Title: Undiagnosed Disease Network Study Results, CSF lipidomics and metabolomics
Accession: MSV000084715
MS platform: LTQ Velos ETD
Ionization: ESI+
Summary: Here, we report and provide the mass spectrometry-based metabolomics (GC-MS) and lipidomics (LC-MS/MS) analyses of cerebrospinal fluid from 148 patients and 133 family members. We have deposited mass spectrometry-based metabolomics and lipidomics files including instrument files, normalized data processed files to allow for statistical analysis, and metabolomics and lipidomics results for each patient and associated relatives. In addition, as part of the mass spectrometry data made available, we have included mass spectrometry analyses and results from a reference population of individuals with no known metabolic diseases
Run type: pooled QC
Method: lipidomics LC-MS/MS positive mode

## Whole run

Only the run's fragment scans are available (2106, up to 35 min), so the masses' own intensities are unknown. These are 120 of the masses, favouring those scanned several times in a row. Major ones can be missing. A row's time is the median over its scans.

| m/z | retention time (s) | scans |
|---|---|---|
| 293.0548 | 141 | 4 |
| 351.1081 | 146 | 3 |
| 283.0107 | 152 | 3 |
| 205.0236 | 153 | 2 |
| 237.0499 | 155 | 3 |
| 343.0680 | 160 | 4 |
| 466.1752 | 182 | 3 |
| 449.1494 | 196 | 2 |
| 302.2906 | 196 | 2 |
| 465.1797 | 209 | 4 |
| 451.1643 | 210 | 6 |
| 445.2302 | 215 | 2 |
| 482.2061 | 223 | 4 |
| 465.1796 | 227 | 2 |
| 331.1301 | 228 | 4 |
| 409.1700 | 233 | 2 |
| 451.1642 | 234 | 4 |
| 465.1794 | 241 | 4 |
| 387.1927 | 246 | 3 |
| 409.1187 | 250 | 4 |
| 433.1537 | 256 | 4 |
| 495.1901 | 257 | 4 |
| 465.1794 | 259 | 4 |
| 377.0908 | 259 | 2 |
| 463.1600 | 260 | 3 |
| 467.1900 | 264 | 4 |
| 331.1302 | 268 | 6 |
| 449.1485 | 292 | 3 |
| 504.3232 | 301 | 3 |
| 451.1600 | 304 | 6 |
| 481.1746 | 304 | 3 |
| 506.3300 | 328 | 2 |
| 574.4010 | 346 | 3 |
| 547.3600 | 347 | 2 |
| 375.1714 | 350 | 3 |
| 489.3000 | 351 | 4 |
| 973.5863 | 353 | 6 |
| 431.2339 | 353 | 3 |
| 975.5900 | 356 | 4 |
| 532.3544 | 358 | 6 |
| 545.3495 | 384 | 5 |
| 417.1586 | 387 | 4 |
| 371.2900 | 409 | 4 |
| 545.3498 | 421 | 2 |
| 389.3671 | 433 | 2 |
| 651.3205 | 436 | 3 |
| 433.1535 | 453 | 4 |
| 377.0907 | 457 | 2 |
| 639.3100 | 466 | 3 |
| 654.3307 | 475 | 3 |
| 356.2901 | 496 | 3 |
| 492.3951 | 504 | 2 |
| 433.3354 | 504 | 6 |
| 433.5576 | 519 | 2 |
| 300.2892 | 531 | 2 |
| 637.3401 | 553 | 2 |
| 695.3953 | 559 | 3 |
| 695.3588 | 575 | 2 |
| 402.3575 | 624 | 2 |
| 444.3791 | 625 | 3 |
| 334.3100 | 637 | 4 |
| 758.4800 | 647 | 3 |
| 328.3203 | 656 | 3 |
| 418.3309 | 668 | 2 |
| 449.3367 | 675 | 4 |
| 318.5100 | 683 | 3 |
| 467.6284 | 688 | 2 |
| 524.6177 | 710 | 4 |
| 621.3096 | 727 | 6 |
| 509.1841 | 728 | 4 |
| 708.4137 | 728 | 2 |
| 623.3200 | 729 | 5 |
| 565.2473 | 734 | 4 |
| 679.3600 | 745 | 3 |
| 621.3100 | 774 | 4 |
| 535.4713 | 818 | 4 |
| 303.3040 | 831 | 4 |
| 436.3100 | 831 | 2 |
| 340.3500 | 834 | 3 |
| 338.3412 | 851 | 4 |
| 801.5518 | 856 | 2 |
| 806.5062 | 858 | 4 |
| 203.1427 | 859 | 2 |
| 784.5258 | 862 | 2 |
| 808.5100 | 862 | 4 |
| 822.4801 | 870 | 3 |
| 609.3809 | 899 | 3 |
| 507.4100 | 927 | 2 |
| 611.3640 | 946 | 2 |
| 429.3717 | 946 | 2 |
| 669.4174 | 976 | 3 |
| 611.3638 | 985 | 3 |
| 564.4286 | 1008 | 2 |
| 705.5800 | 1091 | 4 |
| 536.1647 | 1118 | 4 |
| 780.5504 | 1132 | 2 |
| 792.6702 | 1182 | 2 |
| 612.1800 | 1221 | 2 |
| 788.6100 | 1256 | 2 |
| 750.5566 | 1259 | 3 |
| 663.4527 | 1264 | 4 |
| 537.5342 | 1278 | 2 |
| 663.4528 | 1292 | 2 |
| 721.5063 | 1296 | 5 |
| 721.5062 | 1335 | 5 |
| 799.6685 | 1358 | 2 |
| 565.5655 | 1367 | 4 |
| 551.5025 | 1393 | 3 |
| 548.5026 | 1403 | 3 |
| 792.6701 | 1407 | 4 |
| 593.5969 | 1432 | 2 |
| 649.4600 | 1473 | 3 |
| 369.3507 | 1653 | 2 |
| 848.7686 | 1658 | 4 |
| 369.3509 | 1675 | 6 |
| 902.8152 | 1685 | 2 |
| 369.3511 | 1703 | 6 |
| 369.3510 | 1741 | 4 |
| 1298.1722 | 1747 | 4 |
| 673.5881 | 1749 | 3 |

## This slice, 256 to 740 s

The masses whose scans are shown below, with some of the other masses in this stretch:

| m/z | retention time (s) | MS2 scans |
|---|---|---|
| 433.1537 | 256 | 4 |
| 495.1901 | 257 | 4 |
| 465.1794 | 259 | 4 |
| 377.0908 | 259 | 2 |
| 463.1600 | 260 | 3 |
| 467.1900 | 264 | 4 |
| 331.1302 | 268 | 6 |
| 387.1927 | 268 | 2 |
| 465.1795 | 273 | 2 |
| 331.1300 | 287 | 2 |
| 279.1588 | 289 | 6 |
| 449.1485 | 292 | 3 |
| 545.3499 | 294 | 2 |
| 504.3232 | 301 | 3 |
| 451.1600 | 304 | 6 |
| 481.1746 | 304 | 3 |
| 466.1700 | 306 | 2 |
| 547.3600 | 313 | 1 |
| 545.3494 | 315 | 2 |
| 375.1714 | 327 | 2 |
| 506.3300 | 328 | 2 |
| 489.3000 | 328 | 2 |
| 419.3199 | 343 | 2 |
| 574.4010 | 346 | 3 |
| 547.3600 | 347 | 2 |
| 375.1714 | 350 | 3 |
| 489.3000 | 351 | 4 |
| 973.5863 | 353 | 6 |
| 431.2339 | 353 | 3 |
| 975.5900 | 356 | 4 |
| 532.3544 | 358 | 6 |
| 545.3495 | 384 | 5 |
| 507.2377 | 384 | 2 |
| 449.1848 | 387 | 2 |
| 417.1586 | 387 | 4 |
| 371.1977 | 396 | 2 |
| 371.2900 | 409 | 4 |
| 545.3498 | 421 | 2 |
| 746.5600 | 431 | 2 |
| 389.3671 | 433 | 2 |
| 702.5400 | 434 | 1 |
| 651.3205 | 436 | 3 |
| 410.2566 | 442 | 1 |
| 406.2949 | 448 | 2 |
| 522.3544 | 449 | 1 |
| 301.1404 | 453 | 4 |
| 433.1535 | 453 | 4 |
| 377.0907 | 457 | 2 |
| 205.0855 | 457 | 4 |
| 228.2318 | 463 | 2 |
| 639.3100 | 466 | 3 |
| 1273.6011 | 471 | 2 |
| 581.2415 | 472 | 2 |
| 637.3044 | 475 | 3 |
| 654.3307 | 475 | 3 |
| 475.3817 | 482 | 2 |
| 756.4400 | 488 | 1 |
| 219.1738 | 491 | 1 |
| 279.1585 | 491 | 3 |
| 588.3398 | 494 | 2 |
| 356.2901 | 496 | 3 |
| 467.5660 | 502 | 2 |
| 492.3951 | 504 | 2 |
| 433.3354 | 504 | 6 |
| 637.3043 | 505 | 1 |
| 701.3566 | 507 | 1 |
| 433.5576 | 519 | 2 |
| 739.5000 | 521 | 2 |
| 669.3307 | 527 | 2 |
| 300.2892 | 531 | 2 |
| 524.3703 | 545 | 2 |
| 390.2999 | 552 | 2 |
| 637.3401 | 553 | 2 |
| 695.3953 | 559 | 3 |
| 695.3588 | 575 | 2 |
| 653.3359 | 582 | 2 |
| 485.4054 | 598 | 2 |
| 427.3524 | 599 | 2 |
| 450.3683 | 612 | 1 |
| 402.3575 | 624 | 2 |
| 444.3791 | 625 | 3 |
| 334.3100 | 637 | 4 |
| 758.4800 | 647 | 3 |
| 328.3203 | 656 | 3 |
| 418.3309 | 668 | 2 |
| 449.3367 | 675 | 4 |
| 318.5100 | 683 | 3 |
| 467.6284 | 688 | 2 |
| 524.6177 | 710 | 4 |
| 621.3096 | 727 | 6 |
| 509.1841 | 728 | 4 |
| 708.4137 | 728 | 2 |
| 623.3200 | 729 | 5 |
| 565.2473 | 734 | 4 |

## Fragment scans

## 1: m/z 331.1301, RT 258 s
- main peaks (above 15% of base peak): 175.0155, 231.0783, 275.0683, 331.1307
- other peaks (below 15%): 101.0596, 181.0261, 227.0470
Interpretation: Tentative composition C15H24O6P+. Confidence 0.50.
Candidates for C15H23O6P [M+H]+, with the chance of each: CCCCOP(=O)(OCC1(CO)COC1)Oc1ccccc1 (in silico): 0.15 | not listed: 0.85
Fragment ions: 101.0596 C5H9O2+ | 175.0155 C6H8O4P+ | 227.0470 C10H12O4P+ | 231.0783 C10H16O4P+ | 275.0683 C11H16O6P+ (loss of C4H8) | 331.1307 C15H24O6P+ precursor

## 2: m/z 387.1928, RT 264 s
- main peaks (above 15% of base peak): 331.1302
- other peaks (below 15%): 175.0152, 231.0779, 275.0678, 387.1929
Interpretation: Losses from the precursor: C4H8 to 331.1302. Candidate ion formulas, none certain: C19H32O6P+ 0.55; C24H28NaO3+ 0.08. If right, neutral C19H31O6P, [M+H]+. If C19H32O6P+: assigned product ions: 331.1302 C15H24O6P+, 275.0678 C11H16O6P+, 231.0779 C10H16O4P+, 175.0152 C6H8O4P+. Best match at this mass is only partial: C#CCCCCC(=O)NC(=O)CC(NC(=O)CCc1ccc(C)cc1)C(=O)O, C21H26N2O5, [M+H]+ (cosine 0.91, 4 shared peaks).

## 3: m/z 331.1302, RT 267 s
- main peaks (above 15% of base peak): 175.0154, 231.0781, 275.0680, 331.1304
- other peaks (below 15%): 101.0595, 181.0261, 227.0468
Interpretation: Tentative composition C15H24O6P+. Confidence 0.50.
Candidates for C15H23O6P [M+H]+, with the chance of each: CCCCOP(=O)(OCC1(CO)COC1)Oc1ccccc1 (in silico): 0.15 | not listed: 0.85
Fragment ions: 101.0595 C5H9O2+ | 175.0154 C6H8O4P+ | 227.0468 C10H12O4P+ | 231.0781 C10H16O4P+ | 275.0680 C11H16O6P+ (loss of C4H8) | 331.1304 C15H24O6P+ precursor

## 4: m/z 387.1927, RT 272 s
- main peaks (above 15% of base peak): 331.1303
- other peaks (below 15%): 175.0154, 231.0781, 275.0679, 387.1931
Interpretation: Losses from the precursor: C4H8 to 331.1303. Candidate ion formulas, none certain: C19H32O6P+ 0.56; C24H28NaO3+ 0.09. If right, neutral C19H31O6P, [M+H]+. If C19H32O6P+: fragments: 331.1303 C15H24O6P+, 275.0679 C11H16O6P+, 231.0781 C10H16O4P+, 175.0154 C6H8O4P+. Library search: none.

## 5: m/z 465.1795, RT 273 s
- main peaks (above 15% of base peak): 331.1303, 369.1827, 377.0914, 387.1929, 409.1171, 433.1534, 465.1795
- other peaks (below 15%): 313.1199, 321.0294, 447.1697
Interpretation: Losses from the precursor: CH4O to 433.1534, C4H8 to 409.1171. Candidate ion formulas, none certain: C20H35O8P2+ 0.62. If right, neutral C20H34O8P2, [M+H]+. If C20H35O8P2+: fragment formulas: 447.1697 C20H33O7P2+, 433.1534 C19H31O7P2+, 409.1171 C16H27O8P2+, 377.0914 C15H23O7P2+, 369.1827 C19H30O5P+, 321.0294 C11H15O7P2+, 313.1199 C15H22O5P+. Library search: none.

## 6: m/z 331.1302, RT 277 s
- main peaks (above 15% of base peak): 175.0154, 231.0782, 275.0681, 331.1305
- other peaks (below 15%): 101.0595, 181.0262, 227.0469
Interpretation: Tentative composition C15H24O6P+. Confidence 0.50.
Candidates for C15H23O6P [M+H]+, with the chance of each: CCCCOP(=O)(OCC1(CO)COC1)Oc1ccccc1 (in silico): 0.15 | not listed: 0.85
Fragment ions: 101.0595 C5H9O2+ | 175.0154 C6H8O4P+ | 227.0469 C10H12O4P+ | 231.0782 C10H16O4P+ | 275.0681 C11H16O6P+ (loss of C4H8) | 331.1305 C15H24O6P+ precursor

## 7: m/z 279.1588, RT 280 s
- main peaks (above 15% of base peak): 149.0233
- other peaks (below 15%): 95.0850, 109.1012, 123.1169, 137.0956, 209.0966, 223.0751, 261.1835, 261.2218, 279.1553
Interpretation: C16H23O4+; most likely C16H22O4 as [M+H]+. No structure assigned. Confidence 0.95.
Fragment ions: 137.0956 C9H13O+ | 149.0233 C8H5O3+

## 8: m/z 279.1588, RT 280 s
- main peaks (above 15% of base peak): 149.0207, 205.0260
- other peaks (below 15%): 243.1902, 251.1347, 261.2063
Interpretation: Ion formula C16H23O4+; adduct and structure open. This scan alone may not settle the call. Much of the strong signal is not assigned to this ion.

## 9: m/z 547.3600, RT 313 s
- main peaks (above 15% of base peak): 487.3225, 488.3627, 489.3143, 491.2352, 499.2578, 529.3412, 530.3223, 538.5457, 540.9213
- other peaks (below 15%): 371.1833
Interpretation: Tentative composition C30H52NaO7+.

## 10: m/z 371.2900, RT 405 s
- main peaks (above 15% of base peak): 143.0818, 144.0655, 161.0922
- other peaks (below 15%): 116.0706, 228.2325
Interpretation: C20H39N2O4+; most likely C20H38N2O4 as [M+H]+. No structure assigned. Confidence 1.00. Likely class: Carboxylic acids and derivatives.
Candidates for C20H38N2O4 [M+H]+, with the chance of each: CCCCCCCCCCCCCC(=O)NC(CCC(N)=O)C(=O)OC (in silico): 0.23 | not listed: 0.77
Fragment ions: 143.0818 C6H11N2O2+ | 144.0655 C6H10NO3+ | 161.0922 C6H13N2O3+ | 228.2325 C14H30NO+

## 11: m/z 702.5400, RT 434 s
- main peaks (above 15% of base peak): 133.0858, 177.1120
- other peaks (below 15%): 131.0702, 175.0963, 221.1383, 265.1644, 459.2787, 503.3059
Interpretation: Fragments with one fitting formula: 133.0858 C6H13O3+, 131.0702 C6H11O3+. Commonly read as 133.0858 (polyethylene glycol unit), though other structures fit. Candidate ion formulas, none certain: C37H78NNaO7P+ 0.11. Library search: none.

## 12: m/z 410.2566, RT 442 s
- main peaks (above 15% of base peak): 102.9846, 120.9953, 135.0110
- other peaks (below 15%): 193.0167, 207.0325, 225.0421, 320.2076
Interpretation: Tentative composition C19H40NO6S+. Confidence 0.66.
Candidates for C19H36O6S [M+NH4]+, with the chance of each: CCCCCCCCCCCCOC(=O)CCS(=O)(=O)CCC(=O)OC (in silico): 0.15 | not listed: 0.85
Fragment ions: 102.9846 C3H3O2S+ | 120.9953 C3H5O3S+ | 135.0110 C4H7O3S+ | 193.0167 C6H9O5S+ | 207.0325 C7H11O5S+ | 225.0421 C7H13O6S+

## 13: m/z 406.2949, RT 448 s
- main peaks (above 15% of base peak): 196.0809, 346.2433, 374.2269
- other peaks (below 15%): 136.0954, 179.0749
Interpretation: Ion formula C24H40NO4+; adduct and structure open. This scan alone may not settle the call. Much of the strong signal is not assigned to this ion.

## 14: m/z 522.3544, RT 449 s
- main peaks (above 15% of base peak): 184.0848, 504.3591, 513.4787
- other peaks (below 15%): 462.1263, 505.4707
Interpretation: Tentative composition C26H53NO7P+. This scan alone may not settle the call. Much of the strong signal is not assigned to this ion.

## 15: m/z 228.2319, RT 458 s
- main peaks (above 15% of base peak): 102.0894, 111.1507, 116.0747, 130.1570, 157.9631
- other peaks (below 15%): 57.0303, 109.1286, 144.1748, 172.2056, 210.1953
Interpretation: Tentative composition C14H30NO+. This scan alone may not settle the call.

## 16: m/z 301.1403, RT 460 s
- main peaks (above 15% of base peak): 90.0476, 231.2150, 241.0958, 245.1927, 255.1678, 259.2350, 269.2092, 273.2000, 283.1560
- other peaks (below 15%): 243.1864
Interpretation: Ion formula C16H22NaO4+; adduct and structure open. Another ion of the same compound would help confirm this.

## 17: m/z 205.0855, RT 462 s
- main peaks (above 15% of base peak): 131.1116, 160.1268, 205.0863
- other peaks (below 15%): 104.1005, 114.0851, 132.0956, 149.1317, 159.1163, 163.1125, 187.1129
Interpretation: Tentative composition C12H13O3+. This scan alone may not settle the call.

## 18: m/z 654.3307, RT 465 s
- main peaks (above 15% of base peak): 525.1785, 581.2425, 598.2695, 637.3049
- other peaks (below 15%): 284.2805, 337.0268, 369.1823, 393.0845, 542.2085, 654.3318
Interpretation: Tentative composition C33H54NO8P2+. Confidence 0.58.
Candidates for C33H50O8P2 [M+NH4]+, with the chance of each: CC(C)(C)c1ccc(OP2(=O)OCC3(CO2)COP(=O)(Oc2ccc(C(C)(C)C)cc2C(C)(C)C)OC3)c(C(C)(C)C)c1: 0.33 | not listed: 0.67
Fragment ions: 369.1823 C19H30O5P+ | 393.0845 C15H23O8P2+ | 525.1785 C25H35O8P2+ | 581.2425 C29H43O8P2+ (loss of C4H11N) | 598.2695 C29H46NO8P2+ (loss of C4H8) | 637.3049 C33H51O8P2+ (loss of NH3) | 654.3318 C33H54NO8P2+ precursor

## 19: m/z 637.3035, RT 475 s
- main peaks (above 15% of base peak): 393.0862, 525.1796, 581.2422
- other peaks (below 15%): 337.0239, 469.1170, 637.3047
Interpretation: Tentative composition C33H51O8P2+. Another ion of the same compound would help confirm this. Confidence 0.64.
Fragment ions: 337.0239 C11H15O8P2+ | 393.0862 C15H23O8P2+ | 469.1170 C21H27O8P2+ | 525.1796 C25H35O8P2+ | 581.2422 C29H43O8P2+ (loss of C4H8) | 637.3047 C33H51O8P2+ precursor

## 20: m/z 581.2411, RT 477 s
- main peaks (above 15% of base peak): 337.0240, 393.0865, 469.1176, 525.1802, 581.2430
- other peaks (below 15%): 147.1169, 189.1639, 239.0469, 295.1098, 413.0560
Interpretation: Losses from the precursor: C4H8 to 525.1802. Fragments with one fitting formula: 147.1169 C11H15+. Candidate ion formulas, none certain: C29H43O8P2+ 0.12. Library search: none.

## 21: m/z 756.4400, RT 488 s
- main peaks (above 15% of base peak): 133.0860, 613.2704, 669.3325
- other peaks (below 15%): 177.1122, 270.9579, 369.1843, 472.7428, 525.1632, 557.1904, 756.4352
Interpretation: Fragments with one fitting formula: 133.0860 C6H13O3+. Commonly read as 133.0860 (polyethylene glycol unit), though other structures fit. Candidate ion formulas, none certain: C35H66NO16+ 0.10. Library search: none.

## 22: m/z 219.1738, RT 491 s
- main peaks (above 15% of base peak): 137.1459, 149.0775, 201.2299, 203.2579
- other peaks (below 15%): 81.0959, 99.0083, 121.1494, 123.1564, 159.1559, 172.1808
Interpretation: Tentative composition C15H23O+. This scan alone may not settle the call. Much of the strong signal is not assigned to this ion.

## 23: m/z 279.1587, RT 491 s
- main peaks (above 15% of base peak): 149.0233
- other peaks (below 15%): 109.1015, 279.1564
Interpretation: [M+H]+ of C16H22O4; a weak lead is Dibutyl phthalate, CCCCOC(=O)c1ccccc1C(=O)OCCCC or something close to it. Confidence 0.52.
Fragment ions: 149.0233 C8H5O3+ | 279.1564 C16H23O4+ precursor

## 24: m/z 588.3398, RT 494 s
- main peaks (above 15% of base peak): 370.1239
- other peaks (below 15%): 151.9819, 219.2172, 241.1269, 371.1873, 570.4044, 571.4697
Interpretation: Tentative composition C33H47N3NaO5+. This scan alone may not settle the call. Much of the strong signal is not assigned to this ion.

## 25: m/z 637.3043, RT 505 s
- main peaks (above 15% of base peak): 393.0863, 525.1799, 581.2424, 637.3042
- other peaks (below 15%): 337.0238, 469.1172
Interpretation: Losses from the precursor: C4H8 to 581.2424. Candidate ion formulas, none certain: C27H50NaO15+ 0.52. If right, neutral C27H50O15, [M+Na]+. If C27H50NaO15+: assigned product ions: 581.2424 C23H42NaO15+, 525.1799 C19H34NaO15+, 469.1172 C15H26NaO15+, 393.0863 C11H21O15+. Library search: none.

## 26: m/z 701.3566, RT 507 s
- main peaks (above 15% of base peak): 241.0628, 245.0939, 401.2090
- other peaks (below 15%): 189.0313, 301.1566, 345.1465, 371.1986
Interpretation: Tentative composition C35H59O10P2+. Confidence 0.75.
Fragment ions: 189.0313 C7H10O4P+ | 241.0628 C11H14O4P+ | 245.0939 C11H18O4P+ | 401.2090 C20H34O6P+

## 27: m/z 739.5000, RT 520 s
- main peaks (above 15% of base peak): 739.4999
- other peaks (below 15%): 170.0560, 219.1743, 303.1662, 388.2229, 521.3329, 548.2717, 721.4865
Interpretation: Fragments with one fitting formula: 170.0560 C6H8N3O3+. Candidate ion formulas, none certain: C42H67N4O7+ 0.13. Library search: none.

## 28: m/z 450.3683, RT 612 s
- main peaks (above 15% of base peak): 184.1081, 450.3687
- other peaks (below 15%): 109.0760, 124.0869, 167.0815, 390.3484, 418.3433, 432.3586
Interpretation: C26H48N3O3+; most likely C26H47N3O3 as [M+H]+. No structure assigned. Confidence 0.99. Likely class: Carboxylic acids and derivatives.
Candidates for C26H47N3O3 [M+H]+, with the chance of each: CCCCCCCCCCCCCCCCCC(=O)NC(Cc1cncn1C)C(=O)OC (in silico): 0.17 | not listed: 0.83
Fragment ions: 124.0869 C6H10N3+ | 167.0815 C8H11N2O2+ | 184.1081 C8H14N3O2+ | 390.3484 C24H44N3O+ (loss of C2H4O2) | 418.3433 C25H44N3O2+ (loss of CH4O) | 432.3586 C26H46N3O2+ (loss of H2O) | 450.3687 C26H48N3O3+ precursor

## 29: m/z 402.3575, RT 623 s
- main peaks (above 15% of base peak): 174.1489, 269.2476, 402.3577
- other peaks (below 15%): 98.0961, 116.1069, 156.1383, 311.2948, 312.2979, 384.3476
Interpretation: C23H48NO4+; most likely C23H47NO4 as [M+H]+. No structure assigned. Confidence 0.98.
Fragment ions: 156.1383 C9H18NO+ | 174.1489 C9H20NO2+ | 269.2476 C17H33O2+ | 384.3476 C23H46NO3+ (loss of H2O) | 402.3577 C23H48NO4+ precursor

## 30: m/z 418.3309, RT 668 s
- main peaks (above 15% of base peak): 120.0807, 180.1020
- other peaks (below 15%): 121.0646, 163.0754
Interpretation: C26H44NO3+; most likely C26H43NO3 as [M+H]+. No structure assigned. Confidence 0.98. Likely class: Carboxylic acids and derivatives.
Candidates for C26H43NO3 [M+H]+, with the chance of each: methyl (2S)-2-(hexadecanoylamino)-3-phenylpropanoate, CCCCCCCCCCCCCCCC(=O)NC(Cc1ccccc1)C(=O)OC (in silico): 0.24 | not listed: 0.76
Fragment ions: 120.0807 C8H10N+ | 180.1020 C10H14NO2+

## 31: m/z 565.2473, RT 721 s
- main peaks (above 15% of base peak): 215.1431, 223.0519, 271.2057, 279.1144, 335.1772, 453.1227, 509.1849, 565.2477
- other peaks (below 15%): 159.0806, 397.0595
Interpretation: Tentative composition C29H43O7P2+. Confidence 0.58.
Fragment ions: 159.0806 C11H11O+ | 215.1431 C15H19O+ | 223.0519 C11H12O3P+ | 271.2057 C19H27O+ | 279.1144 C15H20O3P+ | 335.1772 C19H28O3P+ | 397.0595 C17H19O7P2+ | 453.1227 C21H27O7P2+ | 509.1849 C25H35O7P2+ (loss of C4H8) | 565.2477 C29H43O7P2+ precursor

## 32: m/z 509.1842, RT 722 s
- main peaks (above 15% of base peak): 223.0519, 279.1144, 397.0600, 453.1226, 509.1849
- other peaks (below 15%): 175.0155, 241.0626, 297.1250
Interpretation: Reads as metal adduct ion. Confidence 0.66.

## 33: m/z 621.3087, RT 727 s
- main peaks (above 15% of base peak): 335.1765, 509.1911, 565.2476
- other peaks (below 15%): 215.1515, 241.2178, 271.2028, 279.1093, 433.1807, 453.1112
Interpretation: C33H51O7P2+; most likely C33H50O7P2 as [M+H]+. No structure assigned. Confidence 0.89. Likely class: Benzene and substituted derivatives. This scan alone may not settle the call.
Candidates for C33H50O7P2 [M+H]+, with the chance of each: CC(C)(C)c1ccc(OP2OCC3(CO2)COP(=O)(Oc2ccc(C(C)(C)C)cc2C(C)(C)C)OC3)c(C(C)(C)C)c1: 0.29 | CC(C)(C)c1ccc(OP2(=O)OCC3(CO2)COP(=O)(c2ccc(C(C)(C)C)cc2C(C)(C)C)OC3)c(C(C)(C)C)c1 (in silico): 0.03 | not listed: 0.68
Fragment ions: 335.1765 C19H28O3P+ | 565.2476 C29H43O7P2+ (loss of C4H8)

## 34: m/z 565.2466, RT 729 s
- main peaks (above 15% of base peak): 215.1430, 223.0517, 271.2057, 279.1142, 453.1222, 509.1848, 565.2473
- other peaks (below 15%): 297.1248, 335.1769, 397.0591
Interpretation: Tentative composition C29H43O7P2+. Confidence 0.58.
Fragment ions: 215.1430 C15H19O+ | 223.0517 C11H12O3P+ | 271.2057 C19H27O+ | 279.1142 C15H20O3P+ | 297.1248 C15H22O4P+ | 335.1769 C19H28O3P+ | 397.0591 C17H19O7P2+ | 453.1222 C21H27O7P2+ | 509.1848 C25H35O7P2+ (loss of C4H8) | 565.2473 C29H43O7P2+ precursor

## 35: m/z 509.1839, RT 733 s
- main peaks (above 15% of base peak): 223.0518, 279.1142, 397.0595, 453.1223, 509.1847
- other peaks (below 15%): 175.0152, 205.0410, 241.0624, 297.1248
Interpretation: Reads as metal adduct ion. Confidence 0.66.

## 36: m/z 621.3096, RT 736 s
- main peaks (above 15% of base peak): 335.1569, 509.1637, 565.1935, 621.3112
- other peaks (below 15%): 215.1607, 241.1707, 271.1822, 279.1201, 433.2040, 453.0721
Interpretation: Ion formula C33H51O7P2+; adduct and structure open. This scan alone may not settle the call. Much of the strong signal is not assigned to this ion.

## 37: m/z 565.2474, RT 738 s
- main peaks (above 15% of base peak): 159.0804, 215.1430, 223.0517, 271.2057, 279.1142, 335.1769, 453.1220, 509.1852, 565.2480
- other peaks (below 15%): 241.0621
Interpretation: Tentative composition C29H43O7P2+. Confidence 0.58.
Fragment ions: 159.0804 C11H11O+ | 215.1430 C15H19O+ | 223.0517 C11H12O3P+ | 241.0621 C11H14O4P+ | 271.2057 C19H27O+ | 279.1142 C15H20O3P+ | 335.1769 C19H28O3P+ | 453.1220 C21H27O7P2+ | 509.1852 C25H35O7P2+ (loss of C4H8) | 565.2480 C29H43O7P2+ precursor

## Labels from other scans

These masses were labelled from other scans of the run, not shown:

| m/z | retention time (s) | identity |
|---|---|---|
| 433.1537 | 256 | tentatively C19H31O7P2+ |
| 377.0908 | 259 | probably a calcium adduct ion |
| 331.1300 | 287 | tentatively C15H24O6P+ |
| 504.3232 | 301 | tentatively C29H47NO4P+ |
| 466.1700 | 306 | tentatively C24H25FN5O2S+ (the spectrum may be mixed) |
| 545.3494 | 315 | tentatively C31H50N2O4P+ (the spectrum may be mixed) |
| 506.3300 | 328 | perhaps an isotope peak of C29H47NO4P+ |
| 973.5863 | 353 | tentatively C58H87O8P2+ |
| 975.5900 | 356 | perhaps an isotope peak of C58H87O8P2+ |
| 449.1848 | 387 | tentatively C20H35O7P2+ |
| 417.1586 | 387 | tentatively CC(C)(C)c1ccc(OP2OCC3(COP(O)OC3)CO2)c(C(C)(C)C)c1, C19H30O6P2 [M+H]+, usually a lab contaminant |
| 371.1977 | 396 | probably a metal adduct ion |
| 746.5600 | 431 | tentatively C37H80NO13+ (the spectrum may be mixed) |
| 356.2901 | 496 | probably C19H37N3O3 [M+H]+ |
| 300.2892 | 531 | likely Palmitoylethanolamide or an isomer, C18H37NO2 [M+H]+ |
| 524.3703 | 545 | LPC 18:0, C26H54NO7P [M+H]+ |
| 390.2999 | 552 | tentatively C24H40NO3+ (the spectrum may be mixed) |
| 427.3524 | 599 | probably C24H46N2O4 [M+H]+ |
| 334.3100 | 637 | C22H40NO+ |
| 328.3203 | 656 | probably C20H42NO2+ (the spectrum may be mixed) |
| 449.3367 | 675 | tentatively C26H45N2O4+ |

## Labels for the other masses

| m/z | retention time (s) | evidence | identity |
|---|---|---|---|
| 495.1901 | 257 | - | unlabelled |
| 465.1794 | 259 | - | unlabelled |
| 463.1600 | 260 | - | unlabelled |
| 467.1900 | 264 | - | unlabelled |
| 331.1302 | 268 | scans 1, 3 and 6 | tentatively C15H24O6P+ |
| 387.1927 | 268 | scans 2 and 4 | unlabelled |
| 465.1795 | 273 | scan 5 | unlabelled |
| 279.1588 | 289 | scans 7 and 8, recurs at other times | probably C16H22O4 [M+H]+ (perhaps background, or a peak's tail) |
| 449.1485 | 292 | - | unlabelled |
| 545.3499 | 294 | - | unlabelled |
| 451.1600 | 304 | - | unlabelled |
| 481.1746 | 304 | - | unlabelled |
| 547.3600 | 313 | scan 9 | tentatively C30H52NaO7+ |
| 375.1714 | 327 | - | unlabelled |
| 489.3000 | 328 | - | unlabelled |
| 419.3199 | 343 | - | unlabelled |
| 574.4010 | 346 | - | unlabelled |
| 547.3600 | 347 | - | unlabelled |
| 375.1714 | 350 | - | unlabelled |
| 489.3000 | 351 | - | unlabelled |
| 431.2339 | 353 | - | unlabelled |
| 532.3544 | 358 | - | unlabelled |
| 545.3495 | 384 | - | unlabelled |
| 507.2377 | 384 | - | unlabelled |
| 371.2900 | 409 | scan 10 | probably C20H38N2O4 [M+H]+ |
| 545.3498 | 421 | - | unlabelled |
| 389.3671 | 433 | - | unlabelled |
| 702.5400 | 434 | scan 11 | unlabelled |
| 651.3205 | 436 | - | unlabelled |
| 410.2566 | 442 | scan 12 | tentatively C19H40NO6S+ |
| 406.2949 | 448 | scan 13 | probably C24H40NO4+ (the spectrum may be mixed) |
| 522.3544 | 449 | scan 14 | tentatively C26H53NO7P+ (the spectrum may be mixed) |
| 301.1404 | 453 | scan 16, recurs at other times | probably C16H22NaO4+ (perhaps background, or a peak's tail) |
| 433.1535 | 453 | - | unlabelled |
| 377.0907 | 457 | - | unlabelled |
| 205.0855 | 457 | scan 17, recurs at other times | tentatively C12H13O3+ (perhaps background, or a peak's tail) |
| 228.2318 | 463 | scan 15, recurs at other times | tentatively C14H30NO+ (perhaps background, or a peak's tail) |
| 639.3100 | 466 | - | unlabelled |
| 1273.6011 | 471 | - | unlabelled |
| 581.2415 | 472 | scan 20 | unlabelled |
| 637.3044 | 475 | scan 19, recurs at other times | tentatively C33H51O8P2+ (perhaps background, or a peak's tail) |
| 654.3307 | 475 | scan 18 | tentatively C33H54NO8P2+ |
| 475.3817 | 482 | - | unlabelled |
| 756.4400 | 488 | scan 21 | unlabelled |
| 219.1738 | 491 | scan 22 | tentatively C15H23O+ (the spectrum may be mixed) |
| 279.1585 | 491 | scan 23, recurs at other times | tentatively Dibutyl phthalate or an isomer, C16H22O4 [M+H]+, usually a lab contaminant (perhaps background, or a peak's tail) |
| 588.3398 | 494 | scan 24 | tentatively C33H47N3NaO5+ (the spectrum may be mixed) |
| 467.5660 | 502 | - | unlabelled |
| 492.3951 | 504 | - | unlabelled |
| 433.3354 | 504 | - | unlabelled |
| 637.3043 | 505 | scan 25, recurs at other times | unlabelled (perhaps background, or a peak's tail) |
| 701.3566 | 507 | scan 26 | tentatively C35H59O10P2+ |
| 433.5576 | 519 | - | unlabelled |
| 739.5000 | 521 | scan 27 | unlabelled |
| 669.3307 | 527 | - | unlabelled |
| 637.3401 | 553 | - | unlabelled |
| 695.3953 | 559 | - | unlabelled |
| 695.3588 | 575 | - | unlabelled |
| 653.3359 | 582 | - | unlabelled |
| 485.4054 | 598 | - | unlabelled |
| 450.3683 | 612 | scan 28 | probably C26H47N3O3 [M+H]+ |
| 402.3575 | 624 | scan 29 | probably C23H47NO4 [M+H]+ |
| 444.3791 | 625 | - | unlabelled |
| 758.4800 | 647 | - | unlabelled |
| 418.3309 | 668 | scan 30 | probably C26H43NO3 [M+H]+ |
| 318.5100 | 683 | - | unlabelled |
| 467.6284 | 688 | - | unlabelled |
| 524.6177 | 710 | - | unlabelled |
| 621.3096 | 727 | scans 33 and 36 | probably C33H50O7P2 [M+H]+ |
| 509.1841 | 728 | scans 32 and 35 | probably a metal adduct ion |
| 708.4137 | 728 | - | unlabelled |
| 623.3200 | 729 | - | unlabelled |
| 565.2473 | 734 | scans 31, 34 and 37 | tentatively C29H43O7P2+ |